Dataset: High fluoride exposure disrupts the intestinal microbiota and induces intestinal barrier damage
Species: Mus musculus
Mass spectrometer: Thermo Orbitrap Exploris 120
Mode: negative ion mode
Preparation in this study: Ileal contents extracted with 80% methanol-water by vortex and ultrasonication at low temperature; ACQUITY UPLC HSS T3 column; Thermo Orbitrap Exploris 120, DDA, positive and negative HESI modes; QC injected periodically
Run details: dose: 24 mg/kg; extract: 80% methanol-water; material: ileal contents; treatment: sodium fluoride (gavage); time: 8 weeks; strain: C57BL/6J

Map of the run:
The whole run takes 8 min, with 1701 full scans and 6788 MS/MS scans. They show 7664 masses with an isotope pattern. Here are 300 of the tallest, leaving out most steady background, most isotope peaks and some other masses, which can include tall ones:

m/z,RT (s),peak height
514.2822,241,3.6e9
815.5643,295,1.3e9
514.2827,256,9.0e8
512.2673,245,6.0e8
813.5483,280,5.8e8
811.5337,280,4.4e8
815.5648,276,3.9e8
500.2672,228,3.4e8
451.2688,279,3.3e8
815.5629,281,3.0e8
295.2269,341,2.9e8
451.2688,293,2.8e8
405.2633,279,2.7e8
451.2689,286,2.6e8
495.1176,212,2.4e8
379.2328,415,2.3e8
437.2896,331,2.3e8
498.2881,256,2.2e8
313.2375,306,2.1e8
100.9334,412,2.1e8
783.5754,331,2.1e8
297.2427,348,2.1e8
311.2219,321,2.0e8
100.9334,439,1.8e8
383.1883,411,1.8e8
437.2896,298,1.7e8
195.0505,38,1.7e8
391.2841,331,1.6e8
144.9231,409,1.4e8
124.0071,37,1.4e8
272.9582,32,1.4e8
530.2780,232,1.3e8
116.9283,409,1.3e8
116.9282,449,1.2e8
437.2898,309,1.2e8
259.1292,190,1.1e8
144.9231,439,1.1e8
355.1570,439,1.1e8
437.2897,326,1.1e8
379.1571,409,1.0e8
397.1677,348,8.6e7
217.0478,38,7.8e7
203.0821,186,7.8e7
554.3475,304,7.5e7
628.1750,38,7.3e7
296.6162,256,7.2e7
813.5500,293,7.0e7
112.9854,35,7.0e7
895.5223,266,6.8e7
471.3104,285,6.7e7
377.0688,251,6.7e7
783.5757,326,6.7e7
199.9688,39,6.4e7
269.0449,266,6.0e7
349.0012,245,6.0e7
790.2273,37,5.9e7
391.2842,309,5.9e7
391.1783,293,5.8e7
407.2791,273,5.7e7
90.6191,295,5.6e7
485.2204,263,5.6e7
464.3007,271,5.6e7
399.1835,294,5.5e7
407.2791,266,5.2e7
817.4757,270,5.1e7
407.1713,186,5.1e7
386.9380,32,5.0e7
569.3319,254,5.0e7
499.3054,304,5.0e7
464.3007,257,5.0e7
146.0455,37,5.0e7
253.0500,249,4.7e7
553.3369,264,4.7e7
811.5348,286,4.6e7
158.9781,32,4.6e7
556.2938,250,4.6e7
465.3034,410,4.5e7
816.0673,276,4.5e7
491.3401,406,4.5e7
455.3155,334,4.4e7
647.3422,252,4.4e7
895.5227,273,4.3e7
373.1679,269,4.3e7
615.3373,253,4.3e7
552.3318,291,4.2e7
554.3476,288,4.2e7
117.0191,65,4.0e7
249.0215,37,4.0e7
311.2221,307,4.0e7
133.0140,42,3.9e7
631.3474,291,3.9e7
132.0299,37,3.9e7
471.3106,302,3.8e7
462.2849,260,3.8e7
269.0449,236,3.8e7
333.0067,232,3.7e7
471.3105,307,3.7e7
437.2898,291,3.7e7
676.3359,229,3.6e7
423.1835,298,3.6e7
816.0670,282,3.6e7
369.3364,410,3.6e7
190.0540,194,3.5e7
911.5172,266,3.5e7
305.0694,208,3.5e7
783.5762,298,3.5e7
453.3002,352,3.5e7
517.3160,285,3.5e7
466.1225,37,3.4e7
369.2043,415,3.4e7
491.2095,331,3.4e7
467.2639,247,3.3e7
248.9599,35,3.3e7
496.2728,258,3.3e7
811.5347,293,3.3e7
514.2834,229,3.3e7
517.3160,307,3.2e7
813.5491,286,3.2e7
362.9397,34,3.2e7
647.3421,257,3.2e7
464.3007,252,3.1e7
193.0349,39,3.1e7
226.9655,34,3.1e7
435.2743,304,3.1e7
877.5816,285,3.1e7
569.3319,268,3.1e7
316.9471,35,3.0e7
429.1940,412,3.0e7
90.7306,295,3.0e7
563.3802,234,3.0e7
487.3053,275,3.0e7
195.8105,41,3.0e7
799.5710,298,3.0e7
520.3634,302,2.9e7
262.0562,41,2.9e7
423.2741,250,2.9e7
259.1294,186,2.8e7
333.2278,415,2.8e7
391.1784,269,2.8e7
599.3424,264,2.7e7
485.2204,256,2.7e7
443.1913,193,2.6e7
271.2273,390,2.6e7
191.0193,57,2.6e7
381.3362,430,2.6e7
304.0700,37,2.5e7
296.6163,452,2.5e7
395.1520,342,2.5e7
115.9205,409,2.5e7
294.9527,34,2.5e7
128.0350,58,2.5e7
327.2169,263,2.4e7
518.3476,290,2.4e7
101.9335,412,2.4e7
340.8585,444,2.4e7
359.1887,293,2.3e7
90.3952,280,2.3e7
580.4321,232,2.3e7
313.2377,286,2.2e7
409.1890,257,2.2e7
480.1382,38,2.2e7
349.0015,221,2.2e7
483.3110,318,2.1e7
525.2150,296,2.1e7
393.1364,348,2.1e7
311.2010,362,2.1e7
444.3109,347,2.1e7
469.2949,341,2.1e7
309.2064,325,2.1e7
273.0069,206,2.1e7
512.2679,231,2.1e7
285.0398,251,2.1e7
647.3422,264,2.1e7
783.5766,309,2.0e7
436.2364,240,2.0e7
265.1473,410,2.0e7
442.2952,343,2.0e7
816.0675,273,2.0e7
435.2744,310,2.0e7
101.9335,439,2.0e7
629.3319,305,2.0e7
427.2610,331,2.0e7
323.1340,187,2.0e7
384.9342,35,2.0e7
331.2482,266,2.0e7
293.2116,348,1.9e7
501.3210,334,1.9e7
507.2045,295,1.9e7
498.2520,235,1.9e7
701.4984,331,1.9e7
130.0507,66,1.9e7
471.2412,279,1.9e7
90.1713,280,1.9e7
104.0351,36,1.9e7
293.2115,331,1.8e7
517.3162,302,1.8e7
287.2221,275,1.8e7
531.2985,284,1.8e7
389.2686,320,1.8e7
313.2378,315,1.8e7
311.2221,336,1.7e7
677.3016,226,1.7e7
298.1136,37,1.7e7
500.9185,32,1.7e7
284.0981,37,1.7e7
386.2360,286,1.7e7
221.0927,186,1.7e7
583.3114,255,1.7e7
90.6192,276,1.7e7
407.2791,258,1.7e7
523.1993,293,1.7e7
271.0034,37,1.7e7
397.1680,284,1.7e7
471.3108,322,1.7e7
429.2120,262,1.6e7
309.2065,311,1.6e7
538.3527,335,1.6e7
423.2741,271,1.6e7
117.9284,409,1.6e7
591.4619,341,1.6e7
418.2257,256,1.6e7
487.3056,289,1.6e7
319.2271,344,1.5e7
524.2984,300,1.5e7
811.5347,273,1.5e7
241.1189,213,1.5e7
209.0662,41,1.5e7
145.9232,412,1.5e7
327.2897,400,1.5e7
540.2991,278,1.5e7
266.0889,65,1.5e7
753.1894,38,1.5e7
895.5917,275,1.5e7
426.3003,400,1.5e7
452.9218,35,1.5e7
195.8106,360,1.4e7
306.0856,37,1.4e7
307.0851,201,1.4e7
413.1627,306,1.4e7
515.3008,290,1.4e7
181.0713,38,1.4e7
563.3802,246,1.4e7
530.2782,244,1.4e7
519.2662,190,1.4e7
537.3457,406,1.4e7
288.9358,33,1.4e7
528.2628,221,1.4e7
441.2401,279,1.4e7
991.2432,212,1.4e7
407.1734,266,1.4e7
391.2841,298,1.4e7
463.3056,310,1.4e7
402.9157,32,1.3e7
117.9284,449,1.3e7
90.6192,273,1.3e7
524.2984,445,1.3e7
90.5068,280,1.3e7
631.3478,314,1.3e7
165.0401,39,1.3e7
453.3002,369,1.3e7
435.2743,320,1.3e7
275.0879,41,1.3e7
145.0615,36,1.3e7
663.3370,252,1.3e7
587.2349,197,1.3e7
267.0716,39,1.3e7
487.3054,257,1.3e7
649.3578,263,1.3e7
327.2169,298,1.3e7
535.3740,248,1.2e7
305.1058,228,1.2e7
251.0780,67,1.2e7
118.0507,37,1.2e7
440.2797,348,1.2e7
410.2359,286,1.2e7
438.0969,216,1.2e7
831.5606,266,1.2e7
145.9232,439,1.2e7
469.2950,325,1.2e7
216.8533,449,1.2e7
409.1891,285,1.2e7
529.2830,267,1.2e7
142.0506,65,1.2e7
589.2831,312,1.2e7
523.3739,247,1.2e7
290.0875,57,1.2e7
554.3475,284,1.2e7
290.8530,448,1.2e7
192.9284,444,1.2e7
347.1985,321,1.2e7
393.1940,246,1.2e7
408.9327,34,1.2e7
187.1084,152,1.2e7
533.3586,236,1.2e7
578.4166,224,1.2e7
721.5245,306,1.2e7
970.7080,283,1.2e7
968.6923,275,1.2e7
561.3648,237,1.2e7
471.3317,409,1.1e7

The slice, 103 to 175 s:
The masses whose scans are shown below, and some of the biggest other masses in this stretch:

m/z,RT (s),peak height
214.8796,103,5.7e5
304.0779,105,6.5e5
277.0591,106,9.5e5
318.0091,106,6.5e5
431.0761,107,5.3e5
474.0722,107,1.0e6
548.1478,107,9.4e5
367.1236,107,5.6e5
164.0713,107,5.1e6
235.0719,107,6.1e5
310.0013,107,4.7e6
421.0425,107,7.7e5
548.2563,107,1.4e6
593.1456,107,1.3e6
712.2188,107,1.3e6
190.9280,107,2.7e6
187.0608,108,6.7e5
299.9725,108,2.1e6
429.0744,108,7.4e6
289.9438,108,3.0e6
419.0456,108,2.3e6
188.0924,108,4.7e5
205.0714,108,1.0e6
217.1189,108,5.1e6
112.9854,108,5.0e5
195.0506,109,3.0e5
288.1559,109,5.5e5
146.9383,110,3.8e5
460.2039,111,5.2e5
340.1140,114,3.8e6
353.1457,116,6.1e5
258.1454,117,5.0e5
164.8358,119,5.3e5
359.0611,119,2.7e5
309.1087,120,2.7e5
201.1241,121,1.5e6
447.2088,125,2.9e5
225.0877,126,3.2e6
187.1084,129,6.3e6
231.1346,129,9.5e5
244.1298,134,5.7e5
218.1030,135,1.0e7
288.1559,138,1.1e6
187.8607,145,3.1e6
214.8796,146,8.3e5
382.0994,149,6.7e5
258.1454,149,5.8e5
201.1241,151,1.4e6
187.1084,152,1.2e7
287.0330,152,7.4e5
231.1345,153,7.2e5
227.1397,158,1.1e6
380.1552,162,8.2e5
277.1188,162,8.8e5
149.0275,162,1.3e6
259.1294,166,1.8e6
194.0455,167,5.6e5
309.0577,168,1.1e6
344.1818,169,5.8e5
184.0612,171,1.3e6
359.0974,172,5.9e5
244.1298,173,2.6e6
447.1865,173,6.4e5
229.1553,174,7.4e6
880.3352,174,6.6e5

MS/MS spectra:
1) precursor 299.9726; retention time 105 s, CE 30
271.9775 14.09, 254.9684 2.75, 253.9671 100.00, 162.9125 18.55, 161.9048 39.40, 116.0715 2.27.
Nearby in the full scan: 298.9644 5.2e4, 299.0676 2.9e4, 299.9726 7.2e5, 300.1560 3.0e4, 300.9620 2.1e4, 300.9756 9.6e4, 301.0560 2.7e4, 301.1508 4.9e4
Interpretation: Reads as inorganic or metal-containing ion. Confidence 0.80.

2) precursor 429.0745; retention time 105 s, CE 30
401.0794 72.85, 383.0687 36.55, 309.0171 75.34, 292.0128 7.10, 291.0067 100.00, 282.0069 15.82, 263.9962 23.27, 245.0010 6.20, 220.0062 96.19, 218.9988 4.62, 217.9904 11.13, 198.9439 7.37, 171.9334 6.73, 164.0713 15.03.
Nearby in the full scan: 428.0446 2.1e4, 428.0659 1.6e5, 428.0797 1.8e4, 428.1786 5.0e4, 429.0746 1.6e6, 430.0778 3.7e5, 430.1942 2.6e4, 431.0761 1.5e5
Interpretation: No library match. Formula: undetermined. Losses from the precursor: CO to 401.0794, CH2O2 to 383.0687.

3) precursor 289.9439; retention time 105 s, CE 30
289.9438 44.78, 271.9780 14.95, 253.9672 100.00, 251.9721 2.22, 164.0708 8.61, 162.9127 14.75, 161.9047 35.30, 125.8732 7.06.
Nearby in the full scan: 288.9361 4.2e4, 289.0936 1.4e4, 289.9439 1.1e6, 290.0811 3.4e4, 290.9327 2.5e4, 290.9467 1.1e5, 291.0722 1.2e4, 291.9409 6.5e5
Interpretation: Reads as inorganic or metal-containing ion. Confidence 0.80.

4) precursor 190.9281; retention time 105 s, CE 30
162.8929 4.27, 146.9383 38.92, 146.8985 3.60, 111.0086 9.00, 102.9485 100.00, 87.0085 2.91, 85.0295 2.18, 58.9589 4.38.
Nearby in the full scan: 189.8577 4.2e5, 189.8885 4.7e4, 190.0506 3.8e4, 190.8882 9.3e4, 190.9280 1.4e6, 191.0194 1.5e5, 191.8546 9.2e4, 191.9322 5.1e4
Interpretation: Reads as inorganic or metal-containing ion. Confidence 0.80.

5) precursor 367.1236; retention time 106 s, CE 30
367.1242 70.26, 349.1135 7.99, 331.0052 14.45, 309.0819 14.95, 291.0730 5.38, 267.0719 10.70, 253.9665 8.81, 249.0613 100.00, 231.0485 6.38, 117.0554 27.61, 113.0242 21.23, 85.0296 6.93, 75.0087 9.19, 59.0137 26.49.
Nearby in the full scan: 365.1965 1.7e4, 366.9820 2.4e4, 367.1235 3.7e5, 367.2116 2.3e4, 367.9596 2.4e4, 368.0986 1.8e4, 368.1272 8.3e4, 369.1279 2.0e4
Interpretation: The ion is C14H23O11-. Confidence 0.99.
Peak formulas, by exact mass:
- 367.1242 C14H23O11- (precursor)
- 349.1135 C14H21O10-
- 309.0819 C11H17O10-
- 267.0719 C9H15O9-
- 249.0613 C9H13O8-
- 117.0554 C5H9O3-
- 113.0242 C5H5O3-
- 85.0296 C4H5O2-
- 75.0087 C2H3O3-
- 59.0137 C2H3O2-

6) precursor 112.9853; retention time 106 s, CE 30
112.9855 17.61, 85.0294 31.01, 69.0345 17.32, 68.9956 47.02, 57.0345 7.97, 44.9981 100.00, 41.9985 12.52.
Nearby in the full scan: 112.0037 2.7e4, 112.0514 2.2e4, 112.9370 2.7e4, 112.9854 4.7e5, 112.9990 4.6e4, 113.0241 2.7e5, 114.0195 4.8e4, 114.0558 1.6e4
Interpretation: Ion C2F3O2-, likely [M-H]- of C2HF3O2; structure open. Some main peaks are unassigned, so the spectrum may be mixed.

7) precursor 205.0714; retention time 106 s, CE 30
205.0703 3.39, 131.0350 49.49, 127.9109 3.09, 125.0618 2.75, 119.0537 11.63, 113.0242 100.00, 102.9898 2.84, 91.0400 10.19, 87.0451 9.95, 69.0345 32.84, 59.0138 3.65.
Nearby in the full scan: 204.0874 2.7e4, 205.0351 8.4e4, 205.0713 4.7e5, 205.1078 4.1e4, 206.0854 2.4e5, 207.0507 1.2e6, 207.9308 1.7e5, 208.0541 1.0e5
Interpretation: The ion is C8H13O6-. Confidence 1.00.
Peak formulas, by exact mass:
- 205.0703 C8H13O6- (precursor)
- 131.0350 C5H7O4-
- 113.0242 C5H5O3-
- 91.0400 C3H7O3-
- 87.0451 C4H7O2-
- 69.0345 C4H5O-

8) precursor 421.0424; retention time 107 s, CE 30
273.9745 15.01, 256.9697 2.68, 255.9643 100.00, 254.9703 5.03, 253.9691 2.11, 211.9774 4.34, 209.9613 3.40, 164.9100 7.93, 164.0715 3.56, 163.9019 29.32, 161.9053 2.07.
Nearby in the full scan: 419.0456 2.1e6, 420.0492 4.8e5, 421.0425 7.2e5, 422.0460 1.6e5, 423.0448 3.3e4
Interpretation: Reads as inorganic or metal-containing ion. Confidence 0.80.

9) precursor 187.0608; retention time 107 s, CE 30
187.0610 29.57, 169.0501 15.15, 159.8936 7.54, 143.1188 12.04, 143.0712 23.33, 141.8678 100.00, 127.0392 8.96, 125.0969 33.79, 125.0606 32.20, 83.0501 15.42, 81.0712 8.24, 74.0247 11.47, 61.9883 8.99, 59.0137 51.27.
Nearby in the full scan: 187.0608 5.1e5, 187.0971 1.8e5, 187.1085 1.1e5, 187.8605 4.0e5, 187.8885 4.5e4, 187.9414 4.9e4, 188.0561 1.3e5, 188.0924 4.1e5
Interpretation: Ion C8H11O5-, likely [M-H]- of C8H12O5; structure open. The spectrum may be mixed.

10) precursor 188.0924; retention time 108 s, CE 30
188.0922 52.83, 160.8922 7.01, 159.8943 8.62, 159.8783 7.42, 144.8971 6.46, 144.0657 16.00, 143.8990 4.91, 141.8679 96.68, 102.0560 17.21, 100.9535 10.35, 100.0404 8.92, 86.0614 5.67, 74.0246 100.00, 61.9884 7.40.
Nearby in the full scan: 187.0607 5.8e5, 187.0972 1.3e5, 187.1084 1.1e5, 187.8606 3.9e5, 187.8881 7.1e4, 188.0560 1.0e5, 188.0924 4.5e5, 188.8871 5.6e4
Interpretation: The ion is C8H14NO4-. Confidence 1.00. Class: Carboxylic acids and derivatives.
Peak formulas, by exact mass:
- 188.0922 C8H14NO4- (precursor)
- 144.0657 C6H10NO3-
- 102.0560 C4H8NO2-
- 100.0404 C4H6NO2-
- 86.0614 C4H8NO-
- 74.0246 C2H4NO2-

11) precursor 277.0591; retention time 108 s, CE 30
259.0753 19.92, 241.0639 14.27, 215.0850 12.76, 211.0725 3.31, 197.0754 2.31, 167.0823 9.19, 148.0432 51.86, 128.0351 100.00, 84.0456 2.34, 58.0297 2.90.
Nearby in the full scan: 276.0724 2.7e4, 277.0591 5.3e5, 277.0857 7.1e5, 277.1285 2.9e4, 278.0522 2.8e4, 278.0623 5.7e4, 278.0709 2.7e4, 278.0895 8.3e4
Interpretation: [M+Cl]- of C10H14N2O5, probably Thymidine, Cc1cn(C2CC(O)C(CO)O2)c(=O)[nH]c1=O. Confidence 0.87. The spectrum may be mixed.
Peak formulas, by exact mass:
- 167.0823 C8H11N2O2-
- 128.0351 C5H6NO3-
Chance of each structure for C10H14N2O5 [M+Cl]-:
- 0.87 Thymidine, Cc1cn(C2CC(O)C(CO)O2)c(=O)[nH]c1=O
- 0.13 other

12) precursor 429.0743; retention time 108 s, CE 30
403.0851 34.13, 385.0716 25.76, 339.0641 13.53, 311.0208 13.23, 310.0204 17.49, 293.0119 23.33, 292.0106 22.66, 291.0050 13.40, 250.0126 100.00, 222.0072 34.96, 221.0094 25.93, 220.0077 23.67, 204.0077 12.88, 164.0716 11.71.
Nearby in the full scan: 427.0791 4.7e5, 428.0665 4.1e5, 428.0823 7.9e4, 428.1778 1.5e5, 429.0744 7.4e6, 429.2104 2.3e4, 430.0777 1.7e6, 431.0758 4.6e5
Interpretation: Reads as metal adduct ion. Confidence 0.55.

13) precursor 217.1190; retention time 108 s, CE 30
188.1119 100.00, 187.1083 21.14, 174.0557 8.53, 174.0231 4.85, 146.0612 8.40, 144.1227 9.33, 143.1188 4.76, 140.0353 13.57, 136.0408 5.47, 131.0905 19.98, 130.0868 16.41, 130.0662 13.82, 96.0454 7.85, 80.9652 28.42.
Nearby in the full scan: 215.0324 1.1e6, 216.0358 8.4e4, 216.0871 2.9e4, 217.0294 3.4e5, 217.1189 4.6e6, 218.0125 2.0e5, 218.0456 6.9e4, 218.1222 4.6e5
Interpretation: Ion C9H17N2O4-, likely [M-H]- of C9H18N2O4; structure open. Some main peaks are unassigned, so the spectrum may be mixed.

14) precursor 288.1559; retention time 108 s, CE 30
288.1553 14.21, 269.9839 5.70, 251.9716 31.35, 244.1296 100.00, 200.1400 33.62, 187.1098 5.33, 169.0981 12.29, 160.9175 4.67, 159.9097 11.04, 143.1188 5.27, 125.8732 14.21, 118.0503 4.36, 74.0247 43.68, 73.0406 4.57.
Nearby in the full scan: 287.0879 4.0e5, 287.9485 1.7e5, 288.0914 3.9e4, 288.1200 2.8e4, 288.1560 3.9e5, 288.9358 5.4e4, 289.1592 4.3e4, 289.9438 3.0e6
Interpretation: Ion C12H22N3O5-, likely [M-H]- of C12H23N3O5; structure open. Confidence 1.00.
Peak formulas, by exact mass:
- 288.1553 C12H22N3O5- (precursor)
- 244.1296 C10H18N3O4-
- 200.1400 C9H18N3O2-
- 169.0981 C8H13N2O2-
- 143.1188 C7H15N2O-
- 118.0503 C4H8NO3-
- 74.0247 C2H4NO2-
- 73.0406 C2H5N2O-

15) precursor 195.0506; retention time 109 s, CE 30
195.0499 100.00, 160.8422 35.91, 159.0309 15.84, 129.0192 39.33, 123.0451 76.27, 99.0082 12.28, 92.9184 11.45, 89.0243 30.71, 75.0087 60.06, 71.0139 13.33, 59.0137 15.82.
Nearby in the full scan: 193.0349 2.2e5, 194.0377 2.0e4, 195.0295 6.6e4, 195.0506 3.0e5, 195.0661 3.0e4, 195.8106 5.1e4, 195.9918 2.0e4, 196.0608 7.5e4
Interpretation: The ion is C6H11O7-. Confidence 1.00. Class: Organooxygen compounds.
Peak formulas, by exact mass:
- 195.0499 C6H11O7- (precursor)
- 129.0192 C5H5O4-
- 99.0082 C4H3O3-
- 89.0243 C3H5O3-
- 75.0087 C2H3O3-
- 71.0139 C3H3O2-
- 59.0137 C2H3O2-

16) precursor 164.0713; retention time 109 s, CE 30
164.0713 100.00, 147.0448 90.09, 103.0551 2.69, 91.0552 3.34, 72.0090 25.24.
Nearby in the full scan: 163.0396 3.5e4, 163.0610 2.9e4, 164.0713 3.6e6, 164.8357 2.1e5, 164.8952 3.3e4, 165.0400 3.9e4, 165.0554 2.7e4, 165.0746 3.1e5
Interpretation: The ion is C9H10NO2-. Confidence 1.00. Class: Carboxylic acids and derivatives. Possibly formed in the source.
Peak formulas, by exact mass:
- 164.0713 C9H10NO2- (precursor)
- 147.0448 C9H7O2-
- 72.0090 C2H2NO2-

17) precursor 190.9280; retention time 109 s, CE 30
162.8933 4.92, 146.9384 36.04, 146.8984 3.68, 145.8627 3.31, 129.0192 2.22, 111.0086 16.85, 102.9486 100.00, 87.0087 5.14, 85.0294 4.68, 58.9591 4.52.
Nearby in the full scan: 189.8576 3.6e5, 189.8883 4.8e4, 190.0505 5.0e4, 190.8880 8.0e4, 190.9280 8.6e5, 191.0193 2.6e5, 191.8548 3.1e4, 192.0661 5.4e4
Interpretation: Reads as inorganic or metal-containing ion. Confidence 0.80.

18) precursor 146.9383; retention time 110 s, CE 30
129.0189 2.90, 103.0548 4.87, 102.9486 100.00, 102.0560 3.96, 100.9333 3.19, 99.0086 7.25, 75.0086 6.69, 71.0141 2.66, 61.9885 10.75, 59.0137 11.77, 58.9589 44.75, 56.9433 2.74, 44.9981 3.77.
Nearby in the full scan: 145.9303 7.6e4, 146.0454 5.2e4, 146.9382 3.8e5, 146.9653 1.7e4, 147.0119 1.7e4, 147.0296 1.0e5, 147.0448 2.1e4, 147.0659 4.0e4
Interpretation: Likely iron adduct ion: FeC2H3O4-. Confidence 0.97.

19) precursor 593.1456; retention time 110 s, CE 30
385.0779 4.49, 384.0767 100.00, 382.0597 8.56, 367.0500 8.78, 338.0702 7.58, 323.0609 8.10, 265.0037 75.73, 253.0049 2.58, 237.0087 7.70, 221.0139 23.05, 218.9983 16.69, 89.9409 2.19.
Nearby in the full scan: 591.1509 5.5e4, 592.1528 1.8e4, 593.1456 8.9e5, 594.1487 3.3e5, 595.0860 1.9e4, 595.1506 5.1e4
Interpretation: Level 4: C23H28ClF2N4O10-.
Peak formulas, by exact mass:
- 382.0597 C16H14ClFN3O5-
- 338.0702 C15H14ClFN3O3-

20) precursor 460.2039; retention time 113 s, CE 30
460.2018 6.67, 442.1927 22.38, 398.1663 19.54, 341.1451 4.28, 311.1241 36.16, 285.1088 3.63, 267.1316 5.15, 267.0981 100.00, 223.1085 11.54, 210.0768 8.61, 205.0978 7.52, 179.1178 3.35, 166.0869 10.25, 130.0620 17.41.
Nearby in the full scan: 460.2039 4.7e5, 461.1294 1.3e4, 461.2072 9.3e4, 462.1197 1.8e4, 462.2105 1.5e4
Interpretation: Ion C18H30N5O9-, likely [M-H]- of C18H31N5O9; structure open. Confidence 0.99. Class: Polypeptides.
Peak formulas, by exact mass:
- 460.2018 C18H30N5O9- (precursor)
- 442.1927 C18H28N5O8-
- 398.1663 C16H24N5O7-
- 341.1451 C14H21N4O6-
- 311.1241 C14H19N2O6-
- 267.0981 C12H15N2O5-
- 223.1085 C11H15N2O3-
- 210.0768 C10H12NO4-
- 205.0978 C11H13N2O2-
- 166.0869 C9H12NO2-
- 130.0620 C4H8N3O2-

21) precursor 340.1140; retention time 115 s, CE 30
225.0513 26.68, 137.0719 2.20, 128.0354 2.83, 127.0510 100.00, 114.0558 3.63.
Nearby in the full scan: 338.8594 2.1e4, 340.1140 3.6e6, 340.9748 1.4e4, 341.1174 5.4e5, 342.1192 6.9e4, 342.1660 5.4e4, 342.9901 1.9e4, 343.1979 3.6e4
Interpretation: Ion C14H18N3O7-, likely [M-H]- of C14H19N3O7; structure open. Confidence 0.99.
Peak formulas, by exact mass:
- 225.0513 C9H9N2O5-
- 127.0510 C5H7N2O2-
Chance of each structure for C14H19N3O7 [M-H]-:
- 0.23 O=C(O)CC(NC(=O)C1CCC(=O)N1)C(=O)N1CCCC1C(=O)O (in silico)
- 0.77 other

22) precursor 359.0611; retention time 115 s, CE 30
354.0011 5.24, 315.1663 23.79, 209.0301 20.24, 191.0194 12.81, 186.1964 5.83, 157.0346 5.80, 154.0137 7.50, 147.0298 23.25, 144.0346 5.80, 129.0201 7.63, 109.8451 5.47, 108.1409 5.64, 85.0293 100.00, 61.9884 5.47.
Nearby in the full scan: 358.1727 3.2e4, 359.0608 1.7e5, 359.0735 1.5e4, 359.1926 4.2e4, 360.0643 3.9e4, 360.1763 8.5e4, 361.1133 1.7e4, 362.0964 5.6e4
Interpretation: Ion C14H15O11-, likely [M-H]- of C14H16O11; structure open. Confidence 0.94. Class: Organooxygen compounds.
Peak formulas, by exact mass:
- 209.0301 C6H9O8-
- 191.0194 C6H7O7-
- 147.0298 C5H7O5-
- 129.0201 C5H5O4-
- 85.0293 C4H5O2-
Chance of each structure for C14H16O11 [M-H]-:
- 0.19 COc1cc(C(=O)OC(C(=O)O)C(O)C(O)C(O)C(=O)O)ccc1O (in silico)
- 0.81 other

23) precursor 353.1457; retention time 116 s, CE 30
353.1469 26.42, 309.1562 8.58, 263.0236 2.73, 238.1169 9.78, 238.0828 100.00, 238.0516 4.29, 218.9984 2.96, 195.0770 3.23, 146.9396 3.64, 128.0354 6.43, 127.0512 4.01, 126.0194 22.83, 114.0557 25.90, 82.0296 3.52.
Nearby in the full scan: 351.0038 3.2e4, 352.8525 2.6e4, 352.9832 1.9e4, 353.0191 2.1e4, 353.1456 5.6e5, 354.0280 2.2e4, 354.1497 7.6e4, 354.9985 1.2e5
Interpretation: The ion is C15H21N4O6-. Confidence 0.99. Class: Polypeptides.
Peak formulas, by exact mass:
- 353.1469 C15H21N4O6- (precursor)
- 309.1562 C14H21N4O4-
- 238.0828 C10H12N3O4-
- 128.0354 C5H6NO3-
- 127.0512 C5H7N2O2-
- 126.0194 C5H4NO3-
- 114.0557 C5H8NO2-

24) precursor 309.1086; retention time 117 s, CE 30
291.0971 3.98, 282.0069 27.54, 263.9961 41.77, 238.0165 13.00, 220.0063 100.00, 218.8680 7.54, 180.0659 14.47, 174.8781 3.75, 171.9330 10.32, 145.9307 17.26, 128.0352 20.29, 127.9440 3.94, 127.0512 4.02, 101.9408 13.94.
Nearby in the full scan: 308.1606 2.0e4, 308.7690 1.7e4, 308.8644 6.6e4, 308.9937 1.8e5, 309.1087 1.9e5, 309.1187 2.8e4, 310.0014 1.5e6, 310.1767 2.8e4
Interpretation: The ion is C14H17N2O6-. Some main peaks are unassigned, so the spectrum may be mixed. The spectrum may be mixed.

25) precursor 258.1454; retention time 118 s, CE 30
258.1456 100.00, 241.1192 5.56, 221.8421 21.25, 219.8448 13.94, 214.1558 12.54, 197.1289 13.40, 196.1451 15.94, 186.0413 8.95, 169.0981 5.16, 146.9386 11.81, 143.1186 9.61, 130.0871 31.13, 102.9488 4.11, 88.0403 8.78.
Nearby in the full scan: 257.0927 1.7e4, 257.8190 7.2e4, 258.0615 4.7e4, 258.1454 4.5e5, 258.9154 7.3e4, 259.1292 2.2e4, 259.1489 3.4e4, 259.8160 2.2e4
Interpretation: Ion C11H20N3O4-, likely [M-H]- of C11H21N3O4; structure open. Confidence 0.98.
Peak formulas, by exact mass:
- 258.1456 C11H20N3O4- (precursor)
- 241.1192 C11H17N2O4-
- 214.1558 C10H20N3O2-
- 197.1289 C10H17N2O2-
- 196.1451 C10H18N3O-
- 169.0981 C8H13N2O2-
- 143.1186 C7H15N2O-
- 130.0871 C6H12NO2-
- 88.0403 C3H6NO2-

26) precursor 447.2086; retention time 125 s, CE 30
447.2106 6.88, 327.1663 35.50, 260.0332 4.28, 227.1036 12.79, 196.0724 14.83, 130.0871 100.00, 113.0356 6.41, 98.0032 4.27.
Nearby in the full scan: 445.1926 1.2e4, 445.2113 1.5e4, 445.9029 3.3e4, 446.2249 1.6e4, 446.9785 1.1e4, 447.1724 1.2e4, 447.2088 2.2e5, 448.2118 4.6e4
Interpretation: Ion C18H31N4O9-, likely [M-H]- of C18H32N4O9; structure open. Confidence 0.99.
Peak formulas, by exact mass:
- 447.2106 C18H31N4O9- (precursor)
- 227.1036 C10H15N2O4-
- 196.0724 C8H10N3O3-
- 130.0871 C6H12NO2-
- 113.0356 C4H5N2O2-
Chance of each structure for C18H32N4O9 [M-H]-:
- 0.09 CC(=O)NC1C(NC(=O)CC(N)C(=O)NC(CC(C)C)C(=O)O)OC(CO)C(O)C1O (in silico)
- 0.04 CCC(C)C(NC(=O)C(N)CC(=O)NC1OC(CO)C(O)C(O)C1NC(C)=O)C(=O)O (in silico)
- 0.87 other

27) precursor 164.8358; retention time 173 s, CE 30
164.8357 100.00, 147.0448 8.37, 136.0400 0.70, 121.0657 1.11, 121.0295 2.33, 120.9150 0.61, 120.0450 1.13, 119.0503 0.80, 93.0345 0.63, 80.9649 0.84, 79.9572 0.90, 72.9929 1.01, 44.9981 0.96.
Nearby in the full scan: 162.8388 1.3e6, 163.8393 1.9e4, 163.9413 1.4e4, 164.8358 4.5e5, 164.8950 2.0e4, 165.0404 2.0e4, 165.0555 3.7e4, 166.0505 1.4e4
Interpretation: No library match. Formula: undetermined.

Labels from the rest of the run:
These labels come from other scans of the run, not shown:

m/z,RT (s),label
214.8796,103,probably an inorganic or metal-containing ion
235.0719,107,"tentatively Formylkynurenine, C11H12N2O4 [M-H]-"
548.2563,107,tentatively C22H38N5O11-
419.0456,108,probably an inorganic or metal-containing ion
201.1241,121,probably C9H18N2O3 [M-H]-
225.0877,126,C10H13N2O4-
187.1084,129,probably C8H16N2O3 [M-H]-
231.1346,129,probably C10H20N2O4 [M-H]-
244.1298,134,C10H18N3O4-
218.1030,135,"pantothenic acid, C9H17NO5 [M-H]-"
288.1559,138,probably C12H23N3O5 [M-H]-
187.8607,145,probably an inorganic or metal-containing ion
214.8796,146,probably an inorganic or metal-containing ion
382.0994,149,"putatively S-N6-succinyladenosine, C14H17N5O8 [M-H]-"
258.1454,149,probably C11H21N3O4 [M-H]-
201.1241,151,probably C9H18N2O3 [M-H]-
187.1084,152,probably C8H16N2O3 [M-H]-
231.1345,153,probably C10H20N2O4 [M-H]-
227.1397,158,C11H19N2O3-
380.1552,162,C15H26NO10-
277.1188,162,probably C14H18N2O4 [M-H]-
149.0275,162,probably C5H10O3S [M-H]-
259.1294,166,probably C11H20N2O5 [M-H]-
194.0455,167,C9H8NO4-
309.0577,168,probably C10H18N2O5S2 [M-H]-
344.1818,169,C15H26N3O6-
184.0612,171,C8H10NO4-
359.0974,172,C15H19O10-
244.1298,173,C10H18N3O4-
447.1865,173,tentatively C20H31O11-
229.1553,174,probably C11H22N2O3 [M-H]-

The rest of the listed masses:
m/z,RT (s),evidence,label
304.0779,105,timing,probably [M+NO3]- of the molecule that gives 277.0591 (likely Thymidine)
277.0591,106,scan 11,"likely Thymidine, C10H14N2O5 [M+Cl]- (the spectrum may be mixed)"
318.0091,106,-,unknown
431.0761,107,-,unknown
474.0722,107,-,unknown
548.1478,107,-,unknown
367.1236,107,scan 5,C14H23O11-
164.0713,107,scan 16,C9H10NO2-
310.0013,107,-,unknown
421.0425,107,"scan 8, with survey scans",probably an isotope peak of 419.0456
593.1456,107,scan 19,C23H28ClF2N4O10-
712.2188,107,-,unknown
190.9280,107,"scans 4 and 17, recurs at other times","probably an inorganic or metal-containing ion (perhaps background, or a peak's tail)"
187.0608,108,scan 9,probably C8H12O5 [M-H]- (the spectrum may be mixed)
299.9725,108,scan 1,probably an inorganic or metal-containing ion
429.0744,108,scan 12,probably a metal adduct ion
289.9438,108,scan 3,probably an inorganic or metal-containing ion
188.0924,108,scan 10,C8H14NO4-
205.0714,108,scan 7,C8H13O6-
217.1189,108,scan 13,probably C9H18N2O4 [M-H]- (the spectrum may be mixed)
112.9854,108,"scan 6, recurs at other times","probably C2HF3O2 [M-H]- (the spectrum may be mixed) (perhaps background, or a peak's tail)"
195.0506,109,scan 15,C6H11O7-
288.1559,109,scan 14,probably C12H23N3O5 [M-H]-
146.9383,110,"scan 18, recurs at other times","probably an iron adduct ion (perhaps background, or a peak's tail)"
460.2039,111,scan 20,probably C18H31N5O9 [M-H]-
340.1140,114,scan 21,probably C14H19N3O7 [M-H]-
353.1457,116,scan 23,C15H21N4O6-
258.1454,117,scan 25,probably C11H21N3O4 [M-H]-
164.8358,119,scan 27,unknown
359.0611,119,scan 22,probably C14H16O11 [M-H]-
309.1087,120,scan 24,probably C14H17N2O6- (the spectrum may be mixed)
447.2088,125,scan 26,probably C18H32N4O9 [M-H]-
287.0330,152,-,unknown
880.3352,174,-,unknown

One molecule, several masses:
- At 106 s, 2 masses probably come from one molecule, likely Thymidine (C10H14N2O5): 277.0591 [M+Cl]- and 304.0779 [M+NO3]-.